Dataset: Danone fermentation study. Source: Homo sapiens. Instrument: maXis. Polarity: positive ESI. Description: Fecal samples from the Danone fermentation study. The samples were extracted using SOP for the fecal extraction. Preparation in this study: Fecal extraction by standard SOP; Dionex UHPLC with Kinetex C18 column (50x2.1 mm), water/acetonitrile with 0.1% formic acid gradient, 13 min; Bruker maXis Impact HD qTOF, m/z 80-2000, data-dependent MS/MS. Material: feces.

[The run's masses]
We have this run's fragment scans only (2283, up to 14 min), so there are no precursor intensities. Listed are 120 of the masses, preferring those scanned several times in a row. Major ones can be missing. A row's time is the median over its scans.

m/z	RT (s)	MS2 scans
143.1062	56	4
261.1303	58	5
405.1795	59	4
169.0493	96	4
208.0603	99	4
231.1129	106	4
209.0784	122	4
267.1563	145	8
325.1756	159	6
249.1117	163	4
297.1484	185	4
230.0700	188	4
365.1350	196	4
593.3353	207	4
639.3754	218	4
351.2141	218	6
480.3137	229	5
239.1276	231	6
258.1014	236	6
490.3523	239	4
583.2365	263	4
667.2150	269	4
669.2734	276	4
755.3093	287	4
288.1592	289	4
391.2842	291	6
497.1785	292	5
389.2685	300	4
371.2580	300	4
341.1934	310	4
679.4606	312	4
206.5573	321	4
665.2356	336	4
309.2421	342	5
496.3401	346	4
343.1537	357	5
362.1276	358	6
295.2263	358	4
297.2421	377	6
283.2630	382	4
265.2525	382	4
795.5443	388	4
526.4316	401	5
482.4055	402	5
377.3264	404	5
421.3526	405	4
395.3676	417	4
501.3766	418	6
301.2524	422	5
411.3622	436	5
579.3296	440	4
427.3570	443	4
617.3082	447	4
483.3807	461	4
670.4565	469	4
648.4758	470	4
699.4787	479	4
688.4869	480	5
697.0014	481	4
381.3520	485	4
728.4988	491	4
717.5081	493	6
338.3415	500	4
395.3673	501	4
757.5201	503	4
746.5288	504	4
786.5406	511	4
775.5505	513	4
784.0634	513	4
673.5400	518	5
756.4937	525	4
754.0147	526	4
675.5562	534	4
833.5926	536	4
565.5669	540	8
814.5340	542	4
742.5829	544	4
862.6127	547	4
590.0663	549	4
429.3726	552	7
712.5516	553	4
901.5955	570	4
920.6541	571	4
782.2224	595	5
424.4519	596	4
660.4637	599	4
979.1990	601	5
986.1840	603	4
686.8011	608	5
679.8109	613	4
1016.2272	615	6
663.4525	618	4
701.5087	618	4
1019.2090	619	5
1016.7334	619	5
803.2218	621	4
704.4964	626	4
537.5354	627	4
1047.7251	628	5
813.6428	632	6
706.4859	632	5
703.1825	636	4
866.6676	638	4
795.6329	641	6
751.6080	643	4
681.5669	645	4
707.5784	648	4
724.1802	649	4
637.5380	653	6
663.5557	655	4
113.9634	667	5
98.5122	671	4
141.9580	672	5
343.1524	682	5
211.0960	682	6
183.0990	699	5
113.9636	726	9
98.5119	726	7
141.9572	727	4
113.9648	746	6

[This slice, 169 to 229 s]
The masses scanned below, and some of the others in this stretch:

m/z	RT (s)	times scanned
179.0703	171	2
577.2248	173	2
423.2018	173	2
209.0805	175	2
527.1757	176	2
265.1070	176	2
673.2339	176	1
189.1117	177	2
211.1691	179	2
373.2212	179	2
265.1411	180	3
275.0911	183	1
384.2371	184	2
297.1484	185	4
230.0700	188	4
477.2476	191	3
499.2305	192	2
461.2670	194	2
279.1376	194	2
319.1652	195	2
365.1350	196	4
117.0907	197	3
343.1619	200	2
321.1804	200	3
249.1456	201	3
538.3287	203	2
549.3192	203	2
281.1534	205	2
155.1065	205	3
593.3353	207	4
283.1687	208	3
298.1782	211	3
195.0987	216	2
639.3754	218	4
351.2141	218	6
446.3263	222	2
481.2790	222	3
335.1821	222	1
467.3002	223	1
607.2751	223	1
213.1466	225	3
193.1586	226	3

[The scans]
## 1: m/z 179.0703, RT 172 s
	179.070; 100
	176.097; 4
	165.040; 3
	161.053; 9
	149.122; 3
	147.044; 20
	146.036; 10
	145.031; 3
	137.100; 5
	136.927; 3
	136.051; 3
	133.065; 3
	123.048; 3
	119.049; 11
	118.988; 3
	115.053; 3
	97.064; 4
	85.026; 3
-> C10H11O3+; most likely C10H10O3 as [M+H]+. No structure assigned.
Peak assignments: 97.064 = C6H9O+ (C4H2O2 lost); 115.053 = C9H7+ (CH2O2 + H2O lost); 119.049 = C8H7O+ (C2H4O2 lost); 133.065 = C9H9O+ (CH2O2 lost); 147.044 = C9H7O2+ (CH4O lost); 179.070 = C10H11O3+ precursor
Chance of each structure for C10H10O3 [M+H]+: Methyl 4-hydroxycinnamate, COC(=O)C=Cc1ccc(O)cc1 (0.20); 2-methoxy-5-prop-2-enylcyclohexa-2,5-diene-1,4-dione, C=CCC1=CC(=O)C(OC)=CC1=O (0.07); 2-methoxy-3-prop-2-enylcyclohexa-2,5-diene-1,4-dione, C=CCC1=C(OC)C(=O)C=CC1=O (0.06); Coniferyl aldehyde, COc1cc(C=CC=O)ccc1O (0.04); something else (0.63)

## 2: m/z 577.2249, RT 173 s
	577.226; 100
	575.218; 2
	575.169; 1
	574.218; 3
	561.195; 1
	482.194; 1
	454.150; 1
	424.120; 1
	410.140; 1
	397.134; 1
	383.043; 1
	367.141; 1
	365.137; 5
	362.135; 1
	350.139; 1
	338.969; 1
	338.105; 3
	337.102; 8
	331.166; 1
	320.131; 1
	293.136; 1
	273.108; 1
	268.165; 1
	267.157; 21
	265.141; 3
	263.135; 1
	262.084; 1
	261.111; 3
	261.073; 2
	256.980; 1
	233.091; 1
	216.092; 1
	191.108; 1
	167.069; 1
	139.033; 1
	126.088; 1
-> Best ion formula, uncertain: C27H38NaO12+. This scan alone may not settle the call.
Peak assignments: 261.073 = C12H14NaO5+; 273.108 = C14H18NaO4+; 331.166 = C21H24NaO2+; 337.102 = C18H18NaO5+; 365.137 = C20H22NaO5+; 561.195 = C26H34NaO12+ (CH4 lost); 577.226 = C27H38NaO12+ precursor

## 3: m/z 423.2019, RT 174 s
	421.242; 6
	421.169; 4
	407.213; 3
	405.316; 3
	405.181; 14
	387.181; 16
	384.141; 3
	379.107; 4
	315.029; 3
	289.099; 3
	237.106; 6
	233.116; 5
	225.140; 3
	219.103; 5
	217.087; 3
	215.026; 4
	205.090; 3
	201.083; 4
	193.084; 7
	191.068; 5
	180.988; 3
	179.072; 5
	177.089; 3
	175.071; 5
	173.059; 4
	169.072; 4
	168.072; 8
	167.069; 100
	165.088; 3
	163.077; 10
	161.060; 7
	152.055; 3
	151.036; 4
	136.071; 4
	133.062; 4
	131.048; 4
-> Best ion formula, uncertain: C22H31O8+.
Peak assignments: 161.060 = C10H9O2+; 167.069 = C9H11O3+; 191.068 = C11H11O3+; 193.084 = C11H13O3+; 219.103 = C13H15O3+; 233.116 = C14H17O3+; 387.181 = C22H27O6+ (2 H2O lost)
Chance of each structure for C22H30O8 [M+H]+: 5,5'-Dimethoxysecoisolariciresinol, COc1cc(CC(CO)C(CO)Cc2cc(OC)c(O)c(OC)c2)cc(OC)c1O (0.31); something else (0.69)

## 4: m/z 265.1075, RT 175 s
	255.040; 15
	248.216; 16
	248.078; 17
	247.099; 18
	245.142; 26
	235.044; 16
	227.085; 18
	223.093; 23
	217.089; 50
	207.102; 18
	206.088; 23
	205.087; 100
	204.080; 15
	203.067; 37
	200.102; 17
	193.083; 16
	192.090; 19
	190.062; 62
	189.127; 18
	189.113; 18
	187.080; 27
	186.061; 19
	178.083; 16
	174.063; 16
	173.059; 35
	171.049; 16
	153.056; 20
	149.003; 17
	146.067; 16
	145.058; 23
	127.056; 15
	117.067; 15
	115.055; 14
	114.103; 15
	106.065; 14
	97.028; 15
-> Best ion formula, uncertain: C14H17O5+.

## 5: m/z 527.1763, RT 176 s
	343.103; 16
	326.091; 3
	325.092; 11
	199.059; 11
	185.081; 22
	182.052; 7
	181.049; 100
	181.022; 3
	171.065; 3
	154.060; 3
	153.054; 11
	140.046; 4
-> [M+H]+ of C24H30O13; a weak lead is COc1cc(C(=O)OCC2OC(Oc3cc(OC)c(OC)c(OC)c3)C(O)C(O)C2O)cc(OC)c1O or something close to it. Likely class: Tannins.
Peak assignments: 153.054 = C8H9O3+; 181.049 = C9H9O4+; 185.081 = C9H13O4+; 199.059 = C9H11O5+; 325.092 = C15H17O8+; 343.103 = C15H19O9+
Chance of each structure for C24H30O13 [M+H]+: COc1cc(C(=O)OCC2OC(Oc3cc(OC)c(OC)c(OC)c3)C(O)C(O)C2O)cc(OC)c1O (0.12); COc1cc(OC)c(OC2OC(COC(=O)c3cc(OC)c(O)c(OC)c3)C(O)C(O)C2O)c(OC)c1 (in silico) (0.04); something else (0.84)

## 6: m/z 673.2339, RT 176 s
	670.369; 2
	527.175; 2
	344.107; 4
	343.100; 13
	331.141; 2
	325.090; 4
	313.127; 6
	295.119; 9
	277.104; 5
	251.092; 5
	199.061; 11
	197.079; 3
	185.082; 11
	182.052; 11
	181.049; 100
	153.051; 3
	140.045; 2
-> Ion formula C30H41O17+; adduct and structure open.
Peak assignments: 181.049 = C9H9O4+; 199.061 = C9H11O5+; 251.092 = C13H15O5+; 295.119 = C15H19O6+; 313.127 = C15H21O7+; 343.100 = C15H19O9+

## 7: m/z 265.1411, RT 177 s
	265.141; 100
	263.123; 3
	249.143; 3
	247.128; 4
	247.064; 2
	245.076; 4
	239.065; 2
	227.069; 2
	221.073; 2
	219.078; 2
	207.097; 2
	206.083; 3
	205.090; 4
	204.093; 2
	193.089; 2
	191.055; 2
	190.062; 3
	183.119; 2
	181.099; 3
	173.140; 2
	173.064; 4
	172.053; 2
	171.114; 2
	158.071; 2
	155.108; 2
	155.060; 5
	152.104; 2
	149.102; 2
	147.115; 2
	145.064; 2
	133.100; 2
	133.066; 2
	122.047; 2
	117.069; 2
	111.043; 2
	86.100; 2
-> Best ion formula, uncertain: C13H22NaO4+. This scan alone may not settle the call.

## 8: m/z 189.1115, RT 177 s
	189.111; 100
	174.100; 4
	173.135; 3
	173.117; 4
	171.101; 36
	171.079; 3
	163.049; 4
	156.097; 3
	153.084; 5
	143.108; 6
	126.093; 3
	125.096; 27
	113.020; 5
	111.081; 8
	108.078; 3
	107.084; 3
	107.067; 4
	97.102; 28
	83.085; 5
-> Tentatively Azelaic acid, O=C(O)CCCCCCCC(=O)O (C9H16O4, [M+H]+). Likely class: Fatty Acyls.
Peak assignments: 83.085 = C6H11+; 97.102 = C7H13+ (C2H4O4 lost); 111.081 = C7H11O+ (C2H6O3 lost); 125.096 = C8H13O+ (CH2O2 + H2O lost); 171.101 = C9H15O3+ (H2O lost); 189.111 = C9H17O4+ precursor
Chance of each structure for C9H16O4 [M+H]+: Azelaic acid, O=C(O)CCCCCCCC(=O)O (0.67); something else (0.33)

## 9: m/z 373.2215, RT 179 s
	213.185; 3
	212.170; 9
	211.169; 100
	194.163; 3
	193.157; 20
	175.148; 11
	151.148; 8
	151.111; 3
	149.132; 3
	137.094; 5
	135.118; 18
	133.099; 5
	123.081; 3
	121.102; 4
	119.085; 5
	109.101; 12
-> [M+H]+ of C19H32O7; a weak lead is CC1=C(CCC(C)OC2OC(CO)C(O)C(O)C2O)C(C)(C)CC(=O)C1 or something close to it. Likely class: Fatty Acyls.
Peak assignments: 109.101 = C8H13+; 119.085 = C9H11+; 121.102 = C9H13+; 135.118 = C10H15+; 151.148 = C11H19+; 175.148 = C13H19+; 193.157 = C13H21O+; 211.169 = C13H23O2+

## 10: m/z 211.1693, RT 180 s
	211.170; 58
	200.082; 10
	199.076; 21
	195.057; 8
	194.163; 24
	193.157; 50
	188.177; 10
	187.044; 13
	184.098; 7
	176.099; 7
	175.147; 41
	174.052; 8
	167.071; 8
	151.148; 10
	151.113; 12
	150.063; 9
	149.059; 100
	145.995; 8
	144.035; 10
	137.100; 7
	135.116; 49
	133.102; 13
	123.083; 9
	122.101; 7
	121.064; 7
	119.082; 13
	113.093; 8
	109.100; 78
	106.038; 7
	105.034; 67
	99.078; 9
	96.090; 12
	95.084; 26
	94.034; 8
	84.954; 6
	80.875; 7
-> Ion formula C13H23O2+; adduct and structure open. May be an in-source fragment.
Peak assignments: 95.084 = C7H11+; 109.100 = C8H13+; 133.102 = C10H13+; 135.116 = C10H15+ (C3H8O2 lost); 151.113 = C10H15O+ (C3H8O lost); 151.148 = C11H19+ (C2H4O2 lost); 175.147 = C13H19+ (2 H2O lost); 193.157 = C13H21O+ (H2O lost); 211.170 = C13H23O2+ precursor

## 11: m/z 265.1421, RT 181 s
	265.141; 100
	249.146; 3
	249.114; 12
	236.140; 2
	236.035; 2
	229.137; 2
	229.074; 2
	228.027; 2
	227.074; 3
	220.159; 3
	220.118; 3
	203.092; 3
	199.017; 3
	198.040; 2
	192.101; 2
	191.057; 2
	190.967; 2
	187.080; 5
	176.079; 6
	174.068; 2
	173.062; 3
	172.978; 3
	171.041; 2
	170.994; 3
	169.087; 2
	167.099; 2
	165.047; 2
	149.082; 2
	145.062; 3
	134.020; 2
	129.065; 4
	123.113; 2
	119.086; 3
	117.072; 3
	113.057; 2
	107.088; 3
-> Best ion formula, uncertain: C13H22NaO4+. This scan alone may not settle the call.

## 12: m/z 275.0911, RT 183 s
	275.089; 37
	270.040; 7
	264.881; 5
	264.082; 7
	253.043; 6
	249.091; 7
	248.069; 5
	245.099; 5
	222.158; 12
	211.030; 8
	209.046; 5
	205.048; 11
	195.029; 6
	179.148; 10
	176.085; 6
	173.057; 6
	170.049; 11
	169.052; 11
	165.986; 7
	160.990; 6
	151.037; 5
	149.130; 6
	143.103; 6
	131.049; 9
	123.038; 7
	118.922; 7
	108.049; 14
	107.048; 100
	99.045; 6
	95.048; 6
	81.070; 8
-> C15H15O5+; most likely C15H14O5 as [M+H]+. No structure assigned.
Peak assignments: 81.070 = C6H9+; 95.048 = C6H7O+; 99.045 = C5H7O2+; 107.048 = C7H7O+; 131.049 = C9H7O+; 195.029 = C9H7O5+ (C6H8 lost); 205.048 = C11H9O4+ (C4H6O lost); 209.046 = C10H9O5+ (C5H6 lost); 275.089 = C15H15O5+ precursor
Chance of each structure for C15H14O5 [M+H]+: phloretin, O=C(CCc1ccc(O)cc1)c1c(O)cc(O)cc1O (0.35); something else (0.65)

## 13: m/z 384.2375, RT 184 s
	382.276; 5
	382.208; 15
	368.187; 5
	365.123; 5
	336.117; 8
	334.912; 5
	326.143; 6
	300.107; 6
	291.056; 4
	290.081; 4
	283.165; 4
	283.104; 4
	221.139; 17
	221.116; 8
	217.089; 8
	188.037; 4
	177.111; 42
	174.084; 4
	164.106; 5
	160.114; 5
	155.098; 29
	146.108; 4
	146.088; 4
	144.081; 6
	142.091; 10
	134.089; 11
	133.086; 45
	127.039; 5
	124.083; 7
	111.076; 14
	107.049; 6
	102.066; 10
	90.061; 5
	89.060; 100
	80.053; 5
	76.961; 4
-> Best ion formula, uncertain: C20H34NO6+. This scan alone may not settle the call.
Peak assignments: 89.060 = C4H9O2+; 107.049 = C7H7O+; 127.039 = C6H7O3+; 133.086 = C6H13O3+; 144.081 = C10H10N+; 164.106 = C10H14NO+; 177.111 = C8H17O4+; 221.116 = C13H17O3+; 221.139 = C10H21O5+

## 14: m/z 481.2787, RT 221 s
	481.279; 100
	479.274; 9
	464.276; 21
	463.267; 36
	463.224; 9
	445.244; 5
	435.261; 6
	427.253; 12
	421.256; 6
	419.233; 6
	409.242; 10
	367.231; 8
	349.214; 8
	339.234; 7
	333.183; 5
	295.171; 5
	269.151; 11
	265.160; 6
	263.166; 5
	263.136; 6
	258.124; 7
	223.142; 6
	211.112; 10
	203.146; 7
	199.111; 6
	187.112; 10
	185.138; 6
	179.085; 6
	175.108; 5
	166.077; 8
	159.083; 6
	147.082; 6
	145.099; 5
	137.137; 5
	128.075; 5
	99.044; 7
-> C26H41O8+; most likely C26H40O8 as [M+H]+. No structure assigned. This scan alone may not settle the call.
Peak assignments: 99.044 = C5H7O2+; 147.082 = C10H11O+; 179.085 = C14H11+; 187.112 = C13H15O+; 199.111 = C14H15O+; 211.112 = C15H15O+; 263.166 = C16H23O3+; 333.183 = C23H25O2+; 339.234 = C23H31O2+; 349.214 = C24H29O2+; 367.231 = C17H35O8+; 421.256 = C24H37O6+ (C2H4O2 lost); 463.267 = C26H39O7+ (H2O lost); 481.279 = C26H41O8+ precursor

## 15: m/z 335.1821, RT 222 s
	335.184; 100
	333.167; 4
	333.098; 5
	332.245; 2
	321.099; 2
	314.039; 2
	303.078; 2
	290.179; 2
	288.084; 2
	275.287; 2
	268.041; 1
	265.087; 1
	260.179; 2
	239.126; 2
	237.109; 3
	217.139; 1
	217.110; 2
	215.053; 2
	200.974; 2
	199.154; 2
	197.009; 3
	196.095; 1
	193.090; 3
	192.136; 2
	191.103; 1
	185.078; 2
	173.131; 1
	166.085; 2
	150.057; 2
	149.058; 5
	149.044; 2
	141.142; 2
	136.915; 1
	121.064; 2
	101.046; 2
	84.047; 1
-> Best ion formula, uncertain: C17H28NaO5+. This ion alone may not settle the call.

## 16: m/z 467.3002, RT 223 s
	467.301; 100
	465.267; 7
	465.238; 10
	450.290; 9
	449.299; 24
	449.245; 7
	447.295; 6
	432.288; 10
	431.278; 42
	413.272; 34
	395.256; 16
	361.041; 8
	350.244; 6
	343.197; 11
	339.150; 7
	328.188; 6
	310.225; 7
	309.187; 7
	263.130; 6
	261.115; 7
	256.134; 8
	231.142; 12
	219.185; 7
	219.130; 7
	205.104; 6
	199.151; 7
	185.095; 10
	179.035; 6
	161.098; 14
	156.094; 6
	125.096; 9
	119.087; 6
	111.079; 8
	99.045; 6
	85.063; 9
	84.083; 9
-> Best ion formula, uncertain: C26H43O7+.

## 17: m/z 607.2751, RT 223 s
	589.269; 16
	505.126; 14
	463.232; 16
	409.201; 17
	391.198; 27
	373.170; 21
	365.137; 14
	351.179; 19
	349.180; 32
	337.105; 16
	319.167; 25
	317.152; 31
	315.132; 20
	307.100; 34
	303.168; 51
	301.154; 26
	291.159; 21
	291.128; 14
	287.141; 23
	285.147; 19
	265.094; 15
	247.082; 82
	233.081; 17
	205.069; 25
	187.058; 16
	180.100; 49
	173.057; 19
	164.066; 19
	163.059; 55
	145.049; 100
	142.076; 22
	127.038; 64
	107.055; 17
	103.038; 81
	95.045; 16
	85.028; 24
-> C31H43O12+; most likely C31H42O12 as [M+H]+. No structure assigned. This scan alone may not settle the call.
Peak assignments: 85.028 = C4H5O2+; 103.038 = C4H7O3+; 127.038 = C6H7O3+; 145.049 = C6H9O4+; 163.059 = C6H11O5+; 187.058 = C8H11O5+; 205.069 = C8H13O6+; 233.081 = C13H13O4+; 247.082 = C10H15O7+; 285.147 = C18H21O3+; 287.141 = C21H19O+; 291.159 = C17H23O4+; 307.100 = C12H19O9+; 317.152 = C22H21O2+; 319.167 = C22H23O2+; 349.180 = C23H25O3+; 351.179 = C19H27O6+; 373.170 = C14H29O11+; 391.198 = C18H31O9+; 409.201 = C25H29O5+; 463.232 = C25H35O8+; 589.269 = C31H41O11+ (H2O lost)

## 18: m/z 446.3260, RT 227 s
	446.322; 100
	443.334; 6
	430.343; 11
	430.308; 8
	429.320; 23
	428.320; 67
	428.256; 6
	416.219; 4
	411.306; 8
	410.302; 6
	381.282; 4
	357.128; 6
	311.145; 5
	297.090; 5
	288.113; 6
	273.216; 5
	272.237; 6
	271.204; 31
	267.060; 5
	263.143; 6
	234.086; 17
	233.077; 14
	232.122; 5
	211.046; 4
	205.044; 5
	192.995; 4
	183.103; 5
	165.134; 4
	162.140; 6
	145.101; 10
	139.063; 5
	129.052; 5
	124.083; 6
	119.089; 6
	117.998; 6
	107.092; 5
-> Best ion formula, uncertain: C27H44NO4+.

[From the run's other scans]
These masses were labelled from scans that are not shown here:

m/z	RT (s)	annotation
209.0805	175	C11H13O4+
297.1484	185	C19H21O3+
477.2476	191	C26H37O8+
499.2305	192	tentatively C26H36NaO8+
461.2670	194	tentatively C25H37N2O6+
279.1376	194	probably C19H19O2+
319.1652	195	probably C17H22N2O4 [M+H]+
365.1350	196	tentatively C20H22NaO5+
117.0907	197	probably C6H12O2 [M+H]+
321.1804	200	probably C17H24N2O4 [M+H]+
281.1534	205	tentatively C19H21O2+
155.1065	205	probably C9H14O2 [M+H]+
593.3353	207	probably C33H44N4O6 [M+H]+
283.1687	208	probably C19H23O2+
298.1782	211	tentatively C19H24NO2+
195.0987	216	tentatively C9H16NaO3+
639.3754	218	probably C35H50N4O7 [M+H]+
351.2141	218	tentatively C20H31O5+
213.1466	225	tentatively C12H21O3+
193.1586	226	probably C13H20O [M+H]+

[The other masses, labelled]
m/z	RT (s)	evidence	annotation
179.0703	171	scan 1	probably C10H10O3 [M+H]+
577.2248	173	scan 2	tentatively C27H38NaO12+
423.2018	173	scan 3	tentatively C22H31O8+
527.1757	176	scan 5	tentatively COc1cc(C(=O)OCC2OC(Oc3cc(OC)c(OC)c(OC)c3)C(O)C(O)C2O)cc(OC)c1O or an isomer, C24H30O13 [M+H]+
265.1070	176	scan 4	tentatively C14H17O5+
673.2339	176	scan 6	C30H41O17+
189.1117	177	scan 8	tentatively Azelaic acid, C9H16O4 [M+H]+
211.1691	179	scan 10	C13H23O2+
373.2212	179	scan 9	tentatively CC1=C(CCC(C)OC2OC(CO)C(O)C(O)C2O)C(C)(C)CC(=O)C1 or an isomer, C19H32O7 [M+H]+
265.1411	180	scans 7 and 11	tentatively C13H22NaO4+
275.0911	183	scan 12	probably C15H14O5 [M+H]+
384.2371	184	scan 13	tentatively C20H34NO6+
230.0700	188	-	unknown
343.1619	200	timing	probably [M+Na]+ of the molecule that gives 321.1804 (C17H24N2O4)
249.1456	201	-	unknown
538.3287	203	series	likely a PEG-type polymer or detergent, one of a series 44.026 Da apart in neutral mass
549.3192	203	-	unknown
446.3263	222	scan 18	tentatively C27H44NO4+
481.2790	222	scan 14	probably C26H40O8 [M+H]+
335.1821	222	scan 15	tentatively C17H28NaO5+
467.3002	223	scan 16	tentatively C26H43O7+
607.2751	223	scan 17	probably C31H42O12 [M+H]+

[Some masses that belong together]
- At 200 s, 2 masses probably come from one molecule, C17H24N2O4: 321.1804 [M+H]+ and 343.1619 [M+Na]+.